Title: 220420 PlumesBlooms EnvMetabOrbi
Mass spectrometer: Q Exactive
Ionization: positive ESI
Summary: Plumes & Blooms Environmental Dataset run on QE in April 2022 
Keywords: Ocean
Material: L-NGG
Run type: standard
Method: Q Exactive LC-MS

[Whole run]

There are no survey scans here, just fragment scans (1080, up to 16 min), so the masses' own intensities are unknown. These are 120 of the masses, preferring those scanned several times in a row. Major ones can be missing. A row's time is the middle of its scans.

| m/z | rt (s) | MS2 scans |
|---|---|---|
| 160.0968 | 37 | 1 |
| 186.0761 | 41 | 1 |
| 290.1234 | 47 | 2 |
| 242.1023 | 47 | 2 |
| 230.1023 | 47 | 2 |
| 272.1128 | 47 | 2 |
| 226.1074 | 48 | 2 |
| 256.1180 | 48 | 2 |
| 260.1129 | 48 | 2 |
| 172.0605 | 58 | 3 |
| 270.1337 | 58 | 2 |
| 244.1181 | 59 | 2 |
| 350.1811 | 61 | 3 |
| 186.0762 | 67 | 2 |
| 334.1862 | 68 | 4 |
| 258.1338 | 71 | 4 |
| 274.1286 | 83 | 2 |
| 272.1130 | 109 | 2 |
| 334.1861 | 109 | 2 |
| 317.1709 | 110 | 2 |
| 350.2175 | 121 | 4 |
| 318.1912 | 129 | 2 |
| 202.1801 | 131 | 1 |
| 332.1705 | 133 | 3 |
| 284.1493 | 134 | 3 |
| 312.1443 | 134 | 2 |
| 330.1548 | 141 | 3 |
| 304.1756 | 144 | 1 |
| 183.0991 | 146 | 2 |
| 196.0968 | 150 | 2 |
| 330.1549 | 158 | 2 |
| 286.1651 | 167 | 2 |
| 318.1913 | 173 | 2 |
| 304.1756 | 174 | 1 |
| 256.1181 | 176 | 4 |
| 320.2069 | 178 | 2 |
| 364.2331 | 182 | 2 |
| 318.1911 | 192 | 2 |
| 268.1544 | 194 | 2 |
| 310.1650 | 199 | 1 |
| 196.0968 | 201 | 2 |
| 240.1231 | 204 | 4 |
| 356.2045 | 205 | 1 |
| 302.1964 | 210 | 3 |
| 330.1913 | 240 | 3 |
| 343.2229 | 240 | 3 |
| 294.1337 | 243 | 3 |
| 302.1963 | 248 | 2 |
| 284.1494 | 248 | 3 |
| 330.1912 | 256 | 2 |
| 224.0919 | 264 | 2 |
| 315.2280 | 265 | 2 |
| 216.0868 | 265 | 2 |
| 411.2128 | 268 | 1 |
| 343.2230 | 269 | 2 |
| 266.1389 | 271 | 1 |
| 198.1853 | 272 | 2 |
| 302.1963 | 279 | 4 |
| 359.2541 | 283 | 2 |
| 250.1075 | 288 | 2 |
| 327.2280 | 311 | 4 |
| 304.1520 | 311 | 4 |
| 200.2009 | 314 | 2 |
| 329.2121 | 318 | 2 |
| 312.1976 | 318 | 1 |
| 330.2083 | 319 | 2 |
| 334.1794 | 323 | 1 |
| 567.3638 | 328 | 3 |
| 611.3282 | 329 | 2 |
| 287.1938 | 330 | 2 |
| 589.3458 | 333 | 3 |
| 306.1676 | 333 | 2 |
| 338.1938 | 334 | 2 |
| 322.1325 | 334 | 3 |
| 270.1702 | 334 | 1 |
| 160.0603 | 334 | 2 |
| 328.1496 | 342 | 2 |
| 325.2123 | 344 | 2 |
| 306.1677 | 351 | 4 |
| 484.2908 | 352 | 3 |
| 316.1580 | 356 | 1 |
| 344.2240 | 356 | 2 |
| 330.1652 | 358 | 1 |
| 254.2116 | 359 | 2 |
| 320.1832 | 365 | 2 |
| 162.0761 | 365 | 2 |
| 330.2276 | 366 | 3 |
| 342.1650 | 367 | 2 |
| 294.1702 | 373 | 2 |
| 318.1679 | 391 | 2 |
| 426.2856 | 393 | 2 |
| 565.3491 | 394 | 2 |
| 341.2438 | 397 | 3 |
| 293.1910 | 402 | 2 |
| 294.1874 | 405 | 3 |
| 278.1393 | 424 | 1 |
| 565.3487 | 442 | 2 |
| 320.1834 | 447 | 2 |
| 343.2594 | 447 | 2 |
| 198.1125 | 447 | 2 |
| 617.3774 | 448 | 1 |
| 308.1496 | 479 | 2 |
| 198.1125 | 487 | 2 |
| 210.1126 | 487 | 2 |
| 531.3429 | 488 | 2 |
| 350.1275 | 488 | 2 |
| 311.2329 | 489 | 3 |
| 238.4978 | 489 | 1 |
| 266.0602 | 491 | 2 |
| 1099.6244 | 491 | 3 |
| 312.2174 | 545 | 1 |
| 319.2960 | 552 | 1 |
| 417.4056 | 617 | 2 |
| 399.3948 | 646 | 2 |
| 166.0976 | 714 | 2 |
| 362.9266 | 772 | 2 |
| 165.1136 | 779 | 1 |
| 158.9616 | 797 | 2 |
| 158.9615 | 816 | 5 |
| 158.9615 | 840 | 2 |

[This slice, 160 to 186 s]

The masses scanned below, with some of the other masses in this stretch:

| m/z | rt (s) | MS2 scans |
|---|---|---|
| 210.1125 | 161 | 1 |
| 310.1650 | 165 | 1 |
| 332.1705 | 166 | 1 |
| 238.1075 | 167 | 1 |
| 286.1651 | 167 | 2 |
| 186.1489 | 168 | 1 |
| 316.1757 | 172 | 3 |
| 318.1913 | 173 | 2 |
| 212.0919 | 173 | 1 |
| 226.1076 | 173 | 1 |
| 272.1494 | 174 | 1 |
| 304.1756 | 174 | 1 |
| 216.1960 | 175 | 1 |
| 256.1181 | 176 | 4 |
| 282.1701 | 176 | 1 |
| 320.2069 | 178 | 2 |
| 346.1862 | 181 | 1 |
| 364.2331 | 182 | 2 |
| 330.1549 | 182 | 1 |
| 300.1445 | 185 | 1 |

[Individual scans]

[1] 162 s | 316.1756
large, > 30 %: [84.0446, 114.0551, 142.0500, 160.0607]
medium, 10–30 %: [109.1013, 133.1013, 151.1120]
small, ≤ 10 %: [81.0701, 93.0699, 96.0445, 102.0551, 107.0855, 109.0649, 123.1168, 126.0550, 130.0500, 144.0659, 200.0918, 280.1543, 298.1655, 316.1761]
Ion C15H26NO6+, likely [M+H]+ of C15H25NO6; structure open. Estimated probability 0.82. Likely class: Carboxylic acids and derivatives.
Fragment ions:
316.1761 = C15H26NO6+ (precursor)
298.1655 = C15H24NO5+ loss of H2O
280.1543 = C15H22NO4+ loss of 2 H2O
160.0607 = C6H10NO4+
151.1120 = C10H15O+
133.1013 = C10H13+
114.0551 = C5H8NO2+
109.1013 = C8H13+
109.0649 = C7H9O+
102.0551 = C4H8NO2+
96.0445 = C5H6NO+
93.0699 = C7H9+
84.0446 = C4H6NO+
81.0701 = C6H9+

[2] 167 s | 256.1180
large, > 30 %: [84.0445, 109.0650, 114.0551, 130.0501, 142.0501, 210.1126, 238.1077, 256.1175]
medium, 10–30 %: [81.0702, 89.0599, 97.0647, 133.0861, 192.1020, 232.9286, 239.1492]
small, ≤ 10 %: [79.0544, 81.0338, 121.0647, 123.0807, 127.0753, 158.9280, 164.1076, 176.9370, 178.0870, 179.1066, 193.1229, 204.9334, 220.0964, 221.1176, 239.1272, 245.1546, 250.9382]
Ion C12H18NO5+, likely [M+H]+ of C12H17NO5; structure open. Estimated probability 0.87. Likely class: Carboxylic acids and derivatives.
Fragment ions:
256.1175 = C12H18NO5+ (precursor)
238.1077 = C12H16NO4+ loss of H2O
220.0964 = C12H14NO3+ loss of 2 H2O
210.1126 = C11H16NO3+ loss of CH2O2
192.1020 = C11H14NO2+ loss of CH2O2 + H2O
178.0870 = C10H12NO2+ loss of C2H6O3
164.1076 = C10H14NO+ loss of C2H4O4
133.0861 = C6H13O3+
127.0753 = C7H11O2+
123.0807 = C8H11O+
121.0647 = C8H9O+
114.0551 = C5H8NO2+
109.0650 = C7H9O+
97.0647 = C6H9O+
89.0599 = C4H9O2+
84.0445 = C4H6NO+
81.0702 = C6H9+
81.0338 = C5H5O+

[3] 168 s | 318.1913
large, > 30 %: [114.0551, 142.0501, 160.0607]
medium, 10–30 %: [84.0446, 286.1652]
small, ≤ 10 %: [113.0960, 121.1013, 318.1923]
Ion C15H28NO6+, likely [M+H]+ of C15H27NO6; structure open. Estimated probability 0.93.
Fragment ions:
318.1923 = C15H28NO6+ (precursor)
286.1652 = C14H24NO5+ loss of CH4O
160.0607 = C6H10NO4+
114.0551 = C5H8NO2+
84.0446 = C4H6NO+

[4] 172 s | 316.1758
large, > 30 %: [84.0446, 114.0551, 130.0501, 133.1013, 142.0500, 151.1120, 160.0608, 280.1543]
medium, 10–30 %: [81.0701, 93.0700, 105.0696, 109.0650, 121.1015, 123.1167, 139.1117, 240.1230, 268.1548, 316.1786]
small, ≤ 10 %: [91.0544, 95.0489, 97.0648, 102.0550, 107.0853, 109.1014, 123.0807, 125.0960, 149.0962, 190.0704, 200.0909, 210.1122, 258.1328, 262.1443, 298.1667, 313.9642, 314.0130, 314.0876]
Ion C15H26NO6+, likely [M+H]+ of C15H25NO6; structure open. Estimated probability 0.83. Likely class: Carboxylic acids and derivatives.
Fragment ions:
316.1786 = C15H26NO6+ (precursor)
280.1543 = C15H22NO4+ loss of 2 H2O
268.1548 = C14H22NO4+ loss of CH4O2
262.1443 = C15H20NO3+ loss of 3 H2O
240.1230 = C12H18NO4+ loss of C3H8O2
210.1122 = C11H16NO3+
190.0704 = C7H12NO5+
160.0608 = C6H10NO4+
151.1120 = C10H15O+
149.0962 = C10H13O+
139.1117 = C9H15O+
133.1013 = C10H13+
125.0960 = C8H13O+
123.1167 = C9H15+
123.0807 = C8H11O+
121.1015 = C9H13+
114.0551 = C5H8NO2+
109.1014 = C8H13+
109.0650 = C7H9O+
107.0853 = C8H11+
105.0696 = C8H9+
97.0648 = C6H9O+
95.0489 = C6H7O+
93.0700 = C7H9+
91.0544 = C7H7+
84.0446 = C4H6NO+
81.0701 = C6H9+

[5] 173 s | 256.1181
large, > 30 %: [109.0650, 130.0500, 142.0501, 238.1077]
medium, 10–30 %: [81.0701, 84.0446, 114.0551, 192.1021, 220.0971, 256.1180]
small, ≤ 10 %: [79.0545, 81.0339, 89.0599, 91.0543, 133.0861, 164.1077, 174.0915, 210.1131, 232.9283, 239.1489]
Ion C12H18NO5+, likely [M+H]+ of C12H17NO5; structure open. Estimated probability 0.87. Likely class: Carboxylic acids and derivatives.
Fragment ions:
256.1180 = C12H18NO5+ (precursor)
238.1077 = C12H16NO4+ loss of H2O
220.0971 = C12H14NO3+ loss of 2 H2O
210.1131 = C11H16NO3+ loss of CH2O2
192.1021 = C11H14NO2+ loss of CH2O2 + H2O
174.0915 = C11H12NO+
164.1077 = C10H14NO+ loss of C2H4O4
114.0551 = C5H8NO2+
109.0650 = C7H9O+
91.0543 = C7H7+
84.0446 = C4H6NO+
81.0701 = C6H9+
81.0339 = C5H5O+

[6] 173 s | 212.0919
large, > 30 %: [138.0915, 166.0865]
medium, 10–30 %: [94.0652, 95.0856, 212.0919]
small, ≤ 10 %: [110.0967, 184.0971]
Ion formula C10H14NO4+; adduct and structure open. Estimated probability 1.00. Likely class: Carboxylic acids and derivatives.
Fragment ions:
212.0919 = C10H14NO4+ (precursor)
166.0865 = C9H12NO2+ loss of CH2O2
138.0915 = C8H12NO+ loss of C2H2O3
95.0856 = C7H11+
94.0652 = C6H8N+

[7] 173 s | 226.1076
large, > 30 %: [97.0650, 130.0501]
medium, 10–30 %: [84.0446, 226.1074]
Ion formula C11H16NO4+; adduct and structure open. Estimated probability 1.00. Likely class: Carboxylic acids and derivatives.
Fragment ions:
226.1074 = C11H16NO4+ (precursor)
97.0650 = C6H9O+
84.0446 = C4H6NO+

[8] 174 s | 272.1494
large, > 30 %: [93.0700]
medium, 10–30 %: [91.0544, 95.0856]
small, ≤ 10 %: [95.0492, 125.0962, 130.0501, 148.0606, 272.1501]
Ion formula C13H22NO5+; adduct and structure open. Estimated probability 1.00. Likely class: Carboxylic acids and derivatives.
Fragment ions:
272.1501 = C13H22NO5+ (precursor)
148.0606 = C5H10NO4+
125.0962 = C8H13O+
95.0856 = C7H11+
93.0700 = C7H9+
91.0544 = C7H7+

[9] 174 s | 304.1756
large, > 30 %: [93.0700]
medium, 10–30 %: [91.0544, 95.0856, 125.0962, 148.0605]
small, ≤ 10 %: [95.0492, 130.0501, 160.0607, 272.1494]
Ion formula C14H26NO6+; adduct and structure open. Estimated probability 0.99. Likely class: Carboxylic acids and derivatives.
Fragment ions:
272.1494 = C13H22NO5+ loss of CH4O
148.0605 = C5H10NO4+
125.0962 = C8H13O+
95.0856 = C7H11+
93.0700 = C7H9+
91.0544 = C7H7+

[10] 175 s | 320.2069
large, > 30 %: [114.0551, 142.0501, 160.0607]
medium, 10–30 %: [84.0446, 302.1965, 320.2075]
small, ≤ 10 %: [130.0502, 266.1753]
Ion C15H30NO6+, likely [M+H]+ of C15H29NO6; structure open. Estimated probability 0.99.
Fragment ions:
320.2075 = C15H30NO6+ (precursor)
302.1965 = C15H28NO5+ loss of H2O
160.0607 = C6H10NO4+
114.0551 = C5H8NO2+
84.0446 = C4H6NO+

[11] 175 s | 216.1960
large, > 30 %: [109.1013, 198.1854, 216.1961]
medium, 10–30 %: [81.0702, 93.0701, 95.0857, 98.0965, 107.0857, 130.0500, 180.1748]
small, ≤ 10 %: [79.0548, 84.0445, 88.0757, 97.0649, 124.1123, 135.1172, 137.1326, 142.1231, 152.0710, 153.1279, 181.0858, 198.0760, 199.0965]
Ion C12H26NO2+, likely [M+H]+ of C12H25NO2; structure open. Estimated probability 0.83.
Fragment ions:
216.1961 = C12H26NO2+ (precursor)
198.1854 = C12H24NO+ loss of H2O
180.1748 = C12H22N+ loss of 2 H2O
142.1231 = C8H16NO+ loss of C4H10O
137.1326 = C10H17+
135.1172 = C10H15+
109.1013 = C8H13+
107.0857 = C8H11+
98.0965 = C6H12N+
97.0649 = C6H9O+
95.0857 = C7H11+
93.0701 = C7H9+
84.0445 = C4H6NO+
81.0702 = C6H9+

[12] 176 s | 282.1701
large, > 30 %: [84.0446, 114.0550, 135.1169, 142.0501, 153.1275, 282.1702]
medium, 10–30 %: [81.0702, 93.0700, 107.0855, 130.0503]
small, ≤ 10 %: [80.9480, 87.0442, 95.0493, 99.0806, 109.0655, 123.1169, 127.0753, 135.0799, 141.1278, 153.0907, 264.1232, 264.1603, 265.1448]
Ion formula C15H24NO4+; adduct and structure open. Estimated probability 1.00.
Fragment ions:
282.1702 = C15H24NO4+ (precursor)
265.1448 = C15H21O4+ loss of NH3
264.1603 = C15H22NO3+ loss of H2O
153.1275 = C10H17O+
153.0907 = C9H13O2+
141.1278 = C9H17O+
135.1169 = C10H15+
135.0799 = C9H11O+
127.0753 = C7H11O2+
123.1169 = C9H15+
114.0550 = C5H8NO2+
109.0655 = C7H9O+
107.0855 = C8H11+
99.0806 = C6H11O+
95.0493 = C6H7O+
93.0700 = C7H9+
87.0442 = C4H7O2+
84.0446 = C4H6NO+
81.0702 = C6H9+

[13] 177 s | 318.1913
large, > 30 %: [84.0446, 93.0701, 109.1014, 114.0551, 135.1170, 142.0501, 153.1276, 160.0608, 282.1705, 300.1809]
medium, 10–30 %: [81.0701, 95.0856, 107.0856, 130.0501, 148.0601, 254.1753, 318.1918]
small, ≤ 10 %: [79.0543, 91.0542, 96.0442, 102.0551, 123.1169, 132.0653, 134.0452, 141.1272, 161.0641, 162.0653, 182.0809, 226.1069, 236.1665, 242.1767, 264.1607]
Ion C15H28NO6+, likely [M+H]+ of C15H27NO6; structure open. Estimated probability 0.97.
Fragment ions:
318.1918 = C15H28NO6+ (precursor)
300.1809 = C15H26NO5+ loss of H2O
282.1705 = C15H24NO4+ loss of 2 H2O
264.1607 = C15H22NO3+ loss of 3 H2O
254.1753 = C14H24NO3+ loss of CH2O2 + H2O
160.0608 = C6H10NO4+
153.1276 = C10H17O+
148.0601 = C5H10NO4+
141.1272 = C9H17O+
135.1170 = C10H15+
132.0653 = C5H10NO3+
123.1169 = C9H15+
114.0551 = C5H8NO2+
109.1014 = C8H13+
107.0856 = C8H11+
102.0551 = C4H8NO2+
96.0442 = C5H6NO+
95.0856 = C7H11+
93.0701 = C7H9+
91.0542 = C7H7+
84.0446 = C4H6NO+
81.0701 = C6H9+
79.0543 = C6H7+

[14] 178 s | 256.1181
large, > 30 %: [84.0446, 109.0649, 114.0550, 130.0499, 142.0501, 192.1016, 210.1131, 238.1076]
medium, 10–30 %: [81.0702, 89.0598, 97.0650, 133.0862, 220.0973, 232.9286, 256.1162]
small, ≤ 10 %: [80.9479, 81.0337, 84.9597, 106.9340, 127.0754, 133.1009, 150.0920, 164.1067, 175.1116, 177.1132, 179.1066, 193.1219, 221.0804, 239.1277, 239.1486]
Ion C12H18NO5+, likely [M+H]+ of C12H17NO5; structure open. Estimated probability 0.87. Likely class: Carboxylic acids and derivatives.
Fragment ions:
256.1162 = C12H18NO5+ (precursor)
238.1076 = C12H16NO4+ loss of H2O
221.0804 = C12H13O4+ loss of H2O + NH3
220.0973 = C12H14NO3+ loss of 2 H2O
210.1131 = C11H16NO3+ loss of CH2O2
192.1016 = C11H14NO2+ loss of CH2O2 + H2O
179.1066 = C11H15O2+ loss of CH3NO3
164.1067 = C10H14NO+ loss of C2H4O4
150.0920 = C9H12NO+
133.1009 = C10H13+
133.0862 = C6H13O3+
127.0754 = C7H11O2+
114.0550 = C5H8NO2+
109.0649 = C7H9O+
97.0650 = C6H9O+
89.0598 = C4H9O2+
84.0446 = C4H6NO+
81.0702 = C6H9+
81.0337 = C5H5O+

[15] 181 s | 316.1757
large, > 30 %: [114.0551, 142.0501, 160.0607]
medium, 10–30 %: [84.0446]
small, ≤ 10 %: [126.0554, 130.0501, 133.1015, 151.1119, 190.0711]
Ion C15H26NO6+, likely [M+H]+ of C15H25NO6; structure open. Estimated probability 0.83. Likely class: Carboxylic acids and derivatives.
Fragment ions:
190.0711 = C7H12NO5+
160.0607 = C6H10NO4+
151.1119 = C10H15O+
133.1015 = C10H13+
114.0551 = C5H8NO2+
84.0446 = C4H6NO+

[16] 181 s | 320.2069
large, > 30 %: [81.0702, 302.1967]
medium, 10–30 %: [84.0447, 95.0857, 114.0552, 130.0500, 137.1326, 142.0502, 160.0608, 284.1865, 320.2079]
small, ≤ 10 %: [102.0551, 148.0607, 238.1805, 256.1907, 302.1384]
Ion C15H30NO6+, likely [M+H]+ of C15H29NO6; structure open. Estimated probability 0.97.
Fragment ions:
320.2079 = C15H30NO6+ (precursor)
302.1967 = C15H28NO5+ loss of H2O
284.1865 = C15H26NO4+ loss of 2 H2O
256.1907 = C14H26NO3+ loss of CH2O2 + H2O
160.0608 = C6H10NO4+
148.0607 = C5H10NO4+
137.1326 = C10H17+
114.0552 = C5H8NO2+
95.0857 = C7H11+
84.0447 = C4H6NO+
81.0702 = C6H9+

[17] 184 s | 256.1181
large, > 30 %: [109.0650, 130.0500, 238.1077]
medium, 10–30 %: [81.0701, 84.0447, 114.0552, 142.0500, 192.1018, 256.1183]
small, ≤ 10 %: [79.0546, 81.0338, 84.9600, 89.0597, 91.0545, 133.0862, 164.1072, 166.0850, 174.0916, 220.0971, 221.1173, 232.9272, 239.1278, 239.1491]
Ion C12H18NO5+, likely [M+H]+ of C12H17NO5; structure open. Estimated probability 0.86. Likely class: Carboxylic acids and derivatives.
Fragment ions:
256.1183 = C12H18NO5+ (precursor)
238.1077 = C12H16NO4+ loss of H2O
220.0971 = C12H14NO3+ loss of 2 H2O
192.1018 = C11H14NO2+ loss of CH2O2 + H2O
174.0916 = C11H12NO+
164.1072 = C10H14NO+ loss of C2H4O4
133.0862 = C6H13O3+
114.0552 = C5H8NO2+
109.0650 = C7H9O+
89.0597 = C4H9O2+
84.0447 = C4H6NO+
81.0701 = C6H9+
81.0338 = C5H5O+

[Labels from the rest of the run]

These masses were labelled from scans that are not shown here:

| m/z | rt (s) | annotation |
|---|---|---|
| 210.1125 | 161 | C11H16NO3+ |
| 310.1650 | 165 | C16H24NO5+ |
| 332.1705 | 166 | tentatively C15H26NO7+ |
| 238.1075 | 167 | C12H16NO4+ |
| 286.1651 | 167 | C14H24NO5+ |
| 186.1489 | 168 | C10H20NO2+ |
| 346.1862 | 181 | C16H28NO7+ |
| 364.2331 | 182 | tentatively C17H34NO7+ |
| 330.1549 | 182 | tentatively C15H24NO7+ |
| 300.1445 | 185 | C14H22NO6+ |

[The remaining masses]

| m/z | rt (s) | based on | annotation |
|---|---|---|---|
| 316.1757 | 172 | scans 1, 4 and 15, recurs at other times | probably C15H25NO6 [M+H]+ (perhaps background, or a peak's tail) |
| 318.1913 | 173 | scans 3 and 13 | probably C15H27NO6 [M+H]+ |
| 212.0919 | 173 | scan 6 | C10H14NO4+ |
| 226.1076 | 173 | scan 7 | C11H16NO4+ |
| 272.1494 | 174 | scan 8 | C13H22NO5+ |
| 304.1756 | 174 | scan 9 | C14H26NO6+ |
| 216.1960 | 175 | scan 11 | probably C12H25NO2 [M+H]+ |
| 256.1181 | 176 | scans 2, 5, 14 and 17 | probably C12H17NO5 [M+H]+ |
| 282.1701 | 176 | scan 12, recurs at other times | C15H24NO4+ (perhaps background, or a peak's tail) |
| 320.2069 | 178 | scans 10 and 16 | probably C15H29NO6 [M+H]+ |